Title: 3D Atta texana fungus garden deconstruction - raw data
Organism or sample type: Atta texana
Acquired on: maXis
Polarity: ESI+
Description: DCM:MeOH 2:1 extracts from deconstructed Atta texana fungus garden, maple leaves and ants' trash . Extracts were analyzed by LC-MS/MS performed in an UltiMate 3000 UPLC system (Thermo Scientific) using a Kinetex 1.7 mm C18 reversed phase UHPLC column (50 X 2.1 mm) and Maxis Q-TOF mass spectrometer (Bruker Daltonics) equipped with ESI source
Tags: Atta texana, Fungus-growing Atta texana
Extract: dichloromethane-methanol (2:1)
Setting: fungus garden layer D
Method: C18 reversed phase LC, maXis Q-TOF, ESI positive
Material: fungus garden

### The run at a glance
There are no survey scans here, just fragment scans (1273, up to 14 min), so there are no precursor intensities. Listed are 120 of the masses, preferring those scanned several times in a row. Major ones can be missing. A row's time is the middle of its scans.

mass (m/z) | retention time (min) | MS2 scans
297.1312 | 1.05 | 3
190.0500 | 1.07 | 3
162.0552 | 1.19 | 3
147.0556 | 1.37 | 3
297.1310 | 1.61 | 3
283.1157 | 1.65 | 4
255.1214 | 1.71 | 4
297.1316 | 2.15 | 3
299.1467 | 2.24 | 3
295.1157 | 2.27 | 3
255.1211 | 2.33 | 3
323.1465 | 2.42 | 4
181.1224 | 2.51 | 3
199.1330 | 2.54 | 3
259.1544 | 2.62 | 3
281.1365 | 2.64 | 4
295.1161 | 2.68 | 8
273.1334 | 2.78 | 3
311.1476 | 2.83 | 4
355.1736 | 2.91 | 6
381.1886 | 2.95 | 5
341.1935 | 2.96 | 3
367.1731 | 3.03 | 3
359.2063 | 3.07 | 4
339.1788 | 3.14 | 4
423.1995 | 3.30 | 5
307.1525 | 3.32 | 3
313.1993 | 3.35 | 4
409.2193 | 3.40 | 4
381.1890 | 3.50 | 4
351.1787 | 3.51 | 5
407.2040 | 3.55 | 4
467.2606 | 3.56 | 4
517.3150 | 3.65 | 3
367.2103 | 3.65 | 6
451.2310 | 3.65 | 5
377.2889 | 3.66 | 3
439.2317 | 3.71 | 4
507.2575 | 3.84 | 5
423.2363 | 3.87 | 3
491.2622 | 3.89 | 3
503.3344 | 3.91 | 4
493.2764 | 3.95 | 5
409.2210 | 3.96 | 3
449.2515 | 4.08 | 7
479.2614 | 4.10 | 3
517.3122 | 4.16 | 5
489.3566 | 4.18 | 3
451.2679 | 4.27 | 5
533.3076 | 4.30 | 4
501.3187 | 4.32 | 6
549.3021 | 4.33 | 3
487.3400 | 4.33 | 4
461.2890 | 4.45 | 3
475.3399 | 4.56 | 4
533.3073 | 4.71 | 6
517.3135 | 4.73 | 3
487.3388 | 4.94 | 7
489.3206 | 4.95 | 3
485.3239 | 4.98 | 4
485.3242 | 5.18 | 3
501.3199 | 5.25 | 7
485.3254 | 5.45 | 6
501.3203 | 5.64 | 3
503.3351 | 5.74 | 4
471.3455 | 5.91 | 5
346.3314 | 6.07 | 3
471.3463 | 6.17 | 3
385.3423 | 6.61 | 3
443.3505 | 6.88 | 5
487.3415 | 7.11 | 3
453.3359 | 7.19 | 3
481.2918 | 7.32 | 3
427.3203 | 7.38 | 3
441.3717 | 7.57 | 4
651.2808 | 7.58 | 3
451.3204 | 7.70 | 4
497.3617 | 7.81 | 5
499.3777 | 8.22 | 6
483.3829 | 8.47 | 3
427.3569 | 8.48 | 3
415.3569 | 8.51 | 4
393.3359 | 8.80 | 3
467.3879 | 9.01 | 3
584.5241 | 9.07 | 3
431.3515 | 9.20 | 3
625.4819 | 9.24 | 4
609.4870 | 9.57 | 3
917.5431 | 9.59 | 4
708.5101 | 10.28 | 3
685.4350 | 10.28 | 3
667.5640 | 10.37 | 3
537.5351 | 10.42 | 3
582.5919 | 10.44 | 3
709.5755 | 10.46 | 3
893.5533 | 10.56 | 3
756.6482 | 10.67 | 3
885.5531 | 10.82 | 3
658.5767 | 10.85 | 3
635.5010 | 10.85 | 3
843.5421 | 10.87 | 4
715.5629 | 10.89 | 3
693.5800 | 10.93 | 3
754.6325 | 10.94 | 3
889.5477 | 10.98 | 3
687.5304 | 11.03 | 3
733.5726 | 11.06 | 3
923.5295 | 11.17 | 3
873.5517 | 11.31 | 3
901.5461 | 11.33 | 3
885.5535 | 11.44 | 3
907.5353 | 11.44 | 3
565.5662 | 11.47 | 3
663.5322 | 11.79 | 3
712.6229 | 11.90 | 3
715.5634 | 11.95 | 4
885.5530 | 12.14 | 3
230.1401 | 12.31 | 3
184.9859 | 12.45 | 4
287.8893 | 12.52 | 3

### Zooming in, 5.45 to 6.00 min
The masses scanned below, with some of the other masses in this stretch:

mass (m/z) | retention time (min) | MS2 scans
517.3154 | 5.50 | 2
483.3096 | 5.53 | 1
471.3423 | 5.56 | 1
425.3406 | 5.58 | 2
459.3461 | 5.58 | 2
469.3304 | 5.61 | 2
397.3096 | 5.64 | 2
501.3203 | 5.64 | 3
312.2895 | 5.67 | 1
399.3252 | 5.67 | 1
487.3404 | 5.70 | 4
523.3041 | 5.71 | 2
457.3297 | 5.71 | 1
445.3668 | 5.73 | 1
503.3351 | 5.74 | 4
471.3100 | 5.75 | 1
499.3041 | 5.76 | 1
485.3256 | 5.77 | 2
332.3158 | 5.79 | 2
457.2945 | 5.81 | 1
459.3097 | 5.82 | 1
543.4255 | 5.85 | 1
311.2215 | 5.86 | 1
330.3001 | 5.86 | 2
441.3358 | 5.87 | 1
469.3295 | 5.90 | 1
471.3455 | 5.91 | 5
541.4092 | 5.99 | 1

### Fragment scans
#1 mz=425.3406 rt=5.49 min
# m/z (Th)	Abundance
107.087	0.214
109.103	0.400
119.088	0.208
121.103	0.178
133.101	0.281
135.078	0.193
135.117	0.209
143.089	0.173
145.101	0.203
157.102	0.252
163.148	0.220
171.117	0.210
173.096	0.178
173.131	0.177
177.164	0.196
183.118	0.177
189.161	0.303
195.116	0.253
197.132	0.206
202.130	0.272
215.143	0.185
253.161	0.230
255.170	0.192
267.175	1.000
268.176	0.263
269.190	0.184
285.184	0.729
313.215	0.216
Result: Composition C29H45O2+; not identified further.

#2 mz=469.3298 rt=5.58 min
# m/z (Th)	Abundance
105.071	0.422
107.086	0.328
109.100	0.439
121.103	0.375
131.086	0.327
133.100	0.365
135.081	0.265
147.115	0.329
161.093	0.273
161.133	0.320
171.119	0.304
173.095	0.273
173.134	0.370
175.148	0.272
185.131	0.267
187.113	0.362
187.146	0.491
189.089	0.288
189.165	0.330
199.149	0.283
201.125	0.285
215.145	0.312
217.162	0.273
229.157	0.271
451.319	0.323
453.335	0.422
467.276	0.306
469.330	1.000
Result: Composition C30H45O4+; not identified further.

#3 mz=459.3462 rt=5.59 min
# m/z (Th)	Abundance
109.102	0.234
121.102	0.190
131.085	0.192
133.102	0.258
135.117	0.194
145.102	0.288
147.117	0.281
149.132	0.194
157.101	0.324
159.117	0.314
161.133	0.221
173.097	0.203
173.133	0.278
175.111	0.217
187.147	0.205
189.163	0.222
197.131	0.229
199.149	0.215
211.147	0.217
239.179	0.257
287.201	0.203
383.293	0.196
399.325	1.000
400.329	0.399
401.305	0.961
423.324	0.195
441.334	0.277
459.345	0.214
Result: C29H47O4+; most likely C29H46O4 as [M+H]+. No structure assigned. Likely class: Steroids and steroid derivatives.
Fragment ions:
459.345: C29H47O4+ (precursor)
441.334: C29H45O3+ (loss of H2O)
423.324: C29H43O2+ (loss of 2 H2O)
401.305: C26H41O3+ (loss of C3H6O)
399.325: C27H43O2+ (loss of C2H4O2)
383.293: C26H39O2+ (loss of C3H8O2)
287.201: C19H27O2+ (loss of C10H20O2)
239.179: C18H23+
211.147: C16H19+
189.163: C14H21+
175.111: C12H15O+
173.133: C13H17+
173.097: C12H13O+
161.133: C12H17+
159.117: C12H15+
157.101: C12H13+
149.132: C11H17+
131.085: C10H11+
109.102: C8H13+

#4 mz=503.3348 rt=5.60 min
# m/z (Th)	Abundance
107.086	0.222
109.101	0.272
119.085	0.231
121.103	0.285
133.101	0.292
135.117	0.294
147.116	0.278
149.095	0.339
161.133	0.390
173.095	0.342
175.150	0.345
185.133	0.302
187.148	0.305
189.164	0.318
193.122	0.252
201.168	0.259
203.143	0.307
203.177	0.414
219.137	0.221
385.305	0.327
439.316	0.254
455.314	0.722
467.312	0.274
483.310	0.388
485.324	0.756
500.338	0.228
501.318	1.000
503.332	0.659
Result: Losses from the precursor: H2O to 485.324. By mass alone: 161.133 C12H17+, 119.085 C9H11+, 109.101 C8H13+, 107.086 C8H11+.

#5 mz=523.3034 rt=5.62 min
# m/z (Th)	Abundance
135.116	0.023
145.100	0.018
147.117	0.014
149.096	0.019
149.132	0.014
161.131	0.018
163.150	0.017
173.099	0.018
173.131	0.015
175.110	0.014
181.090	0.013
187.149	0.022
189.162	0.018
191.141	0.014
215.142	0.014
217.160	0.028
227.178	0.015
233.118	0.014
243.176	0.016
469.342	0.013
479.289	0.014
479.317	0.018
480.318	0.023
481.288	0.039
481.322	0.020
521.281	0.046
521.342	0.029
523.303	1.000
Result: Ion formula probably C30H44NaO6+. This scan alone may not settle the call.

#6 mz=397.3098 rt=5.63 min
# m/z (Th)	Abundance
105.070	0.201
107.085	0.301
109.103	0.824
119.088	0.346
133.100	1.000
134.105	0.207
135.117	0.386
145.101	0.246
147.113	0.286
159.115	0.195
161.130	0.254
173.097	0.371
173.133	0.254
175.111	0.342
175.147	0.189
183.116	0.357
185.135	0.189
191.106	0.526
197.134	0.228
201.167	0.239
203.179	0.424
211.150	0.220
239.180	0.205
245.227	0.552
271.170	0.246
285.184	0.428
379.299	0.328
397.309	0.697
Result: Composition C27H41O2+; not identified further.
Fragment ions:
397.309: C27H41O2+ (precursor)
379.299: C27H39O+ (loss of H2O)
285.184: C19H25O2+ (loss of C8H16)
271.170: C18H23O2+ (loss of C9H18)
245.227: C18H29+ (loss of C9H12O2)
239.180: C18H23+ (loss of C9H18O2)
203.179: C15H23+ (loss of C12H18O2)
191.106: C12H15O2+
183.116: C14H15+
175.147: C13H19+
175.111: C12H15O+
173.133: C13H17+
107.085: C8H11+
105.070: C8H9+

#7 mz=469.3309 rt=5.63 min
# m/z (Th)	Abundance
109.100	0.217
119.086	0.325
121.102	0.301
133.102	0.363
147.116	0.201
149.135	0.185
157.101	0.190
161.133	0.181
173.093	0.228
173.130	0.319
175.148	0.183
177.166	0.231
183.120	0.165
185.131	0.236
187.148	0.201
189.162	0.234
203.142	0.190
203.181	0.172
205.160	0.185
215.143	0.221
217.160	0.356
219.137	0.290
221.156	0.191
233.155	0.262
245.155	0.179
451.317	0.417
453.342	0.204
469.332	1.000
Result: Composition C30H45O4+; not identified further.

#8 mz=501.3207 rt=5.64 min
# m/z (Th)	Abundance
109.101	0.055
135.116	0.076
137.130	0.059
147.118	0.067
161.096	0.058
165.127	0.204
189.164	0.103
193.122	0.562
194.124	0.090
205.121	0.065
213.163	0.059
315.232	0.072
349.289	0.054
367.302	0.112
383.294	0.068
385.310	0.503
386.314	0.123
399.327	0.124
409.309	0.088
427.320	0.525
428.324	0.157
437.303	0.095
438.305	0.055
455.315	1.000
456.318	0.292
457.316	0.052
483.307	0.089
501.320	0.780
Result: C30H45O6+; most likely C30H44O6 as [M+H]+. No structure assigned.
Fragment ions:
501.320: C30H45O6+ (precursor)
455.315: C29H43O4+ (loss of CH2O2)
437.303: C29H41O3+ (loss of CH2O2 + H2O)
427.320: C28H43O3+ (loss of C2H2O3)
409.309: C28H41O2+ (loss of C2H4O4)
399.327: C27H43O2+ (loss of C3H2O4)
385.310: C26H41O2+ (loss of C4H4O4)
383.294: C26H39O2+ (loss of C4H6O4)
349.289: C26H37+ (loss of C4H8O6)
315.232: C21H31O2+ (loss of C9H14O4)
213.163: C16H21+
193.122: C12H17O2+
189.164: C14H21+
165.127: C11H17O+
161.096: C11H13O+
109.101: C8H13+

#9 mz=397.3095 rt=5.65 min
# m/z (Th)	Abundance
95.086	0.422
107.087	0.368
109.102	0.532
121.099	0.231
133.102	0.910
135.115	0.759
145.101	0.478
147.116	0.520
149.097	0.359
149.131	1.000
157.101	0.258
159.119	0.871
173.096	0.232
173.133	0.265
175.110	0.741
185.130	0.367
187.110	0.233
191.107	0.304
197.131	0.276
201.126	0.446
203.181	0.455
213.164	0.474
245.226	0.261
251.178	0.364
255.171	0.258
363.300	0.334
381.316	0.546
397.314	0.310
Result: Ion formula probably C27H41O2+.

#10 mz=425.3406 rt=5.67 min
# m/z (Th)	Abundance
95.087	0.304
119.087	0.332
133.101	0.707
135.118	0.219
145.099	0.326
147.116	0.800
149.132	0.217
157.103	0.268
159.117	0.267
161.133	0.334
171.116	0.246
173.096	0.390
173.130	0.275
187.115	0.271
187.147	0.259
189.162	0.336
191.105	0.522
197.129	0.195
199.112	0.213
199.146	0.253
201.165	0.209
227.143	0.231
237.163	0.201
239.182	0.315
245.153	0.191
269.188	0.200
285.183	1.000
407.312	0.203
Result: Composition C29H45O2+; not identified further.

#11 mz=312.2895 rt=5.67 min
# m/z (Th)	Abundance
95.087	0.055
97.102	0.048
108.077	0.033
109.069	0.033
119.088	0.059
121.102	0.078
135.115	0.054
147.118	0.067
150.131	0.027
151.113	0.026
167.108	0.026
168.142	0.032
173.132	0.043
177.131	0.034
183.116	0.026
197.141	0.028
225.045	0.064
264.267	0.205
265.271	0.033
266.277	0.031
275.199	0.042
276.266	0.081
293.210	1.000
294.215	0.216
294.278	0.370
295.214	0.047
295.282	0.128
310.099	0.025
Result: Composition C19H38NO2+; not identified further. Some main peaks are unassigned, so the spectrum may be mixed.

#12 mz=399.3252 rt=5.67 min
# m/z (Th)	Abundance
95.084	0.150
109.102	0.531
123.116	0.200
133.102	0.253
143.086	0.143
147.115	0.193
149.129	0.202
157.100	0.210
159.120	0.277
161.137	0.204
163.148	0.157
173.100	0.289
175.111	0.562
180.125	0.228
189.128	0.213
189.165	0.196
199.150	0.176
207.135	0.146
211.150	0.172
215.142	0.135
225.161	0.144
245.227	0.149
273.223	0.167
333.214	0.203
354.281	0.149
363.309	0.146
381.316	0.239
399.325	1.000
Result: Composition C27H43O2+; not identified further.

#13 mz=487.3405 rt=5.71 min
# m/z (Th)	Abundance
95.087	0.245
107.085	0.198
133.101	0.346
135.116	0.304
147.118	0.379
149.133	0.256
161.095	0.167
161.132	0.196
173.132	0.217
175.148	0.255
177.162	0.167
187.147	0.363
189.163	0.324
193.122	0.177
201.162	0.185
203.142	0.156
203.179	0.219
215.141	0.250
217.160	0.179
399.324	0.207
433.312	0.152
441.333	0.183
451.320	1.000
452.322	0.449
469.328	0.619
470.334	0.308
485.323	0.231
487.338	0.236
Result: C30H47O5+; most likely C30H46O5 as [M+H]+. No structure assigned.
Fragment ions:
487.338: C30H47O5+ (precursor)
451.320: C30H43O3+ (loss of 2 H2O)
433.312: C30H41O2+ (loss of 3 H2O)
399.324: C27H43O2+ (loss of C3H4O3)
203.179: C15H23+
203.142: C14H19O+
193.122: C12H17O2+
189.163: C14H21+
187.147: C14H19+
175.148: C13H19+
173.132: C13H17+
161.132: C12H17+
161.095: C11H13O+
149.133: C11H17+
107.085: C8H11+

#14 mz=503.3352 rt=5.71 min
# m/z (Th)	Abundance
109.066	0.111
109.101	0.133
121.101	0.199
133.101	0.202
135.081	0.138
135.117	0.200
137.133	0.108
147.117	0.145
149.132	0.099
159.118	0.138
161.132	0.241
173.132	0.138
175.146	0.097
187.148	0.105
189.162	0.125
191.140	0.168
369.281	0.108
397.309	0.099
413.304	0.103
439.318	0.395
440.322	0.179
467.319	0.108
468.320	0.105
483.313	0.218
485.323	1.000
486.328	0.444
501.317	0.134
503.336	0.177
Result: Composition C30H47O6+; not identified further.

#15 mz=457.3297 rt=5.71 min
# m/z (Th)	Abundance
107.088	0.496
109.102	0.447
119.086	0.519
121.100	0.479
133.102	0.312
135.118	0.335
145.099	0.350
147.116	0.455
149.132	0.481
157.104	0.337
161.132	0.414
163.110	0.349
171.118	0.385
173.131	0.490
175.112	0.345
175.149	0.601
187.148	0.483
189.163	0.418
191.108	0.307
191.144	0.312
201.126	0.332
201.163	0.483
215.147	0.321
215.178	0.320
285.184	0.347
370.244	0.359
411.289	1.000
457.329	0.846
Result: Composition C29H45O4+; not identified further.

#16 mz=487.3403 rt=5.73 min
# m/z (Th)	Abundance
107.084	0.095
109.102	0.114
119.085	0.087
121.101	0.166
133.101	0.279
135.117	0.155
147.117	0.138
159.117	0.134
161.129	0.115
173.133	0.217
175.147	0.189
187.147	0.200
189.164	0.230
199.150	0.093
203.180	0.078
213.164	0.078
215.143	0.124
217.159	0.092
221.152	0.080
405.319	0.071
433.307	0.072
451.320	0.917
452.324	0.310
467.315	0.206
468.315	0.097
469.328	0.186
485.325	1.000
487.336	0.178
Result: C30H47O5+; most likely C30H46O5 as [M+H]+. No structure assigned.
Fragment ions:
487.336: C30H47O5+ (precursor)
451.320: C30H43O3+ (loss of 2 H2O)
217.159: C15H21O+
215.143: C15H19O+
213.164: C16H21+
203.180: C15H23+
189.164: C14H21+
187.147: C14H19+
175.147: C13H19+
173.133: C13H17+
159.117: C12H15+
119.085: C9H11+
109.102: C8H13+

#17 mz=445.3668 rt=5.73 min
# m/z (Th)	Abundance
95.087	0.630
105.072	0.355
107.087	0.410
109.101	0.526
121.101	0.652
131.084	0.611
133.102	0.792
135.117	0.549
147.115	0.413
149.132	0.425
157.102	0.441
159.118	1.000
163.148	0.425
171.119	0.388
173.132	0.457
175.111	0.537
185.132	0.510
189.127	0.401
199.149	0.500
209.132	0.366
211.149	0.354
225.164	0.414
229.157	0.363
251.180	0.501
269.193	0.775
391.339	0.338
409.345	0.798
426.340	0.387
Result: Composition C29H49O3+; not identified further.
Fragment ions:
409.345: C29H45O+ (loss of 2 H2O)
225.164: C17H21+
211.149: C16H19+
209.132: C16H17+
189.127: C13H17O+
185.132: C14H17+
175.111: C12H15O+
173.132: C13H17+
163.148: C12H19+
159.118: C12H15+
157.102: C12H13+
149.132: C11H17+
109.101: C8H13+

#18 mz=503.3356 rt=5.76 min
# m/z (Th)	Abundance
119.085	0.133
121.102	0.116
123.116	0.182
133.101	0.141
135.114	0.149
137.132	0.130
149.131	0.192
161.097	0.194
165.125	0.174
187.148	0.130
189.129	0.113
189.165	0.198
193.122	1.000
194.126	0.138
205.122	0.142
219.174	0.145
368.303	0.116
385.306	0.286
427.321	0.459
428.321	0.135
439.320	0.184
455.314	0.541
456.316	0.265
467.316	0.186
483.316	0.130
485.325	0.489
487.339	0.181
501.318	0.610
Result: Composition C30H47O6+; not identified further. This scan alone may not settle the call.
Fragment ions:
485.325: C30H45O5+ (loss of H2O)
467.316: C30H43O4+ (loss of 2 H2O)
455.314: C29H43O4+ (loss of CH4O2)
439.320: C29H43O3+ (loss of CH2O2 + H2O)
427.321: C28H43O3+ (loss of C2H4O3)
219.174: C15H23O+
205.122: C13H17O2+
193.122: C12H17O2+
187.148: C14H19+
137.132: C10H17+
123.116: C9H15+
119.085: C9H11+

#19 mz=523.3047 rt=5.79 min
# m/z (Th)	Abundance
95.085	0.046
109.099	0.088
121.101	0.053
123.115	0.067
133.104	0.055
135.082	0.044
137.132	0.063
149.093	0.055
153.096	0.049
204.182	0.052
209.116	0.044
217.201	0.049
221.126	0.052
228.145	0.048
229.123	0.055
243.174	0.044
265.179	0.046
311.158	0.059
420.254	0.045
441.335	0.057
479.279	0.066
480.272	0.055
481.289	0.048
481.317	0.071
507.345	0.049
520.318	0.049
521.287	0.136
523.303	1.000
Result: Elutes with scan 8, and the two masses fit one molecule, C30H44O6, as [M+H]+ there and [M+Na]+ here. So this ion is probably C30H44NaO6+.

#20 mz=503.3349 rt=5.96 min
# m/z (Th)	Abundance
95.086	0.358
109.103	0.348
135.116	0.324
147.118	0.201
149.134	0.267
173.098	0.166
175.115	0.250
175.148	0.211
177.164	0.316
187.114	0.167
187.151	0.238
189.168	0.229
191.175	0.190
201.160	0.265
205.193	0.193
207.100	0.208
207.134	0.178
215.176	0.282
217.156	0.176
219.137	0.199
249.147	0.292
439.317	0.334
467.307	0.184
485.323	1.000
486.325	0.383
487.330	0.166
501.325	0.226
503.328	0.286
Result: Ion formula probably C30H47O6+.

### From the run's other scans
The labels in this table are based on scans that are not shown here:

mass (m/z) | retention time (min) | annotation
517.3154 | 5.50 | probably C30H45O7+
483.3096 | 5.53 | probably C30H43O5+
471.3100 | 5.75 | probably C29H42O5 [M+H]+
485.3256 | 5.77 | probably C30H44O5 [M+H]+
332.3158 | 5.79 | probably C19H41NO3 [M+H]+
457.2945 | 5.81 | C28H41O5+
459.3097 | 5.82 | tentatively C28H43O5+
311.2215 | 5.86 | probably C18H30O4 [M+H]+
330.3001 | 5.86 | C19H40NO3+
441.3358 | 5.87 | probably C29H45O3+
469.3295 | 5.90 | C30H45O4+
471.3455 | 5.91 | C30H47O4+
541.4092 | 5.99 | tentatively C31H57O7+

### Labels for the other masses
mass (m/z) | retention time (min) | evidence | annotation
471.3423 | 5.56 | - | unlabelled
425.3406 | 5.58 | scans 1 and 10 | probably C29H45O2+
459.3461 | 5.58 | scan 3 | probably C29H46O4 [M+H]+
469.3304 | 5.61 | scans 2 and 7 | probably C30H45O4+
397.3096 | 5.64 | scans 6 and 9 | C27H41O2+
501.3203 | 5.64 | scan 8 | probably C30H44O6 [M+H]+
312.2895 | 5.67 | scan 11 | probably C19H38NO2+ (the spectrum may be mixed)
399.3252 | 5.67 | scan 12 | probably C27H43O2+
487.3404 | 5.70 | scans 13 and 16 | probably C30H46O5 [M+H]+
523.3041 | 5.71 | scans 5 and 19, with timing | probably [M+Na]+ of the molecule that gives 501.3203 (C30H44O6)
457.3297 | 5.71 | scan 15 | probably C29H45O4+
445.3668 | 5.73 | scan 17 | C29H49O3+
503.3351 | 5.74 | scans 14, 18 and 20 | probably C30H47O6+
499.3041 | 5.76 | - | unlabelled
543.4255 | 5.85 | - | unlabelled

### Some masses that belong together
- At 5.64 min, 2 masses probably come from one molecule, C30H44O6: 501.3203 [M+H]+ and 523.3041 [M+Na]+.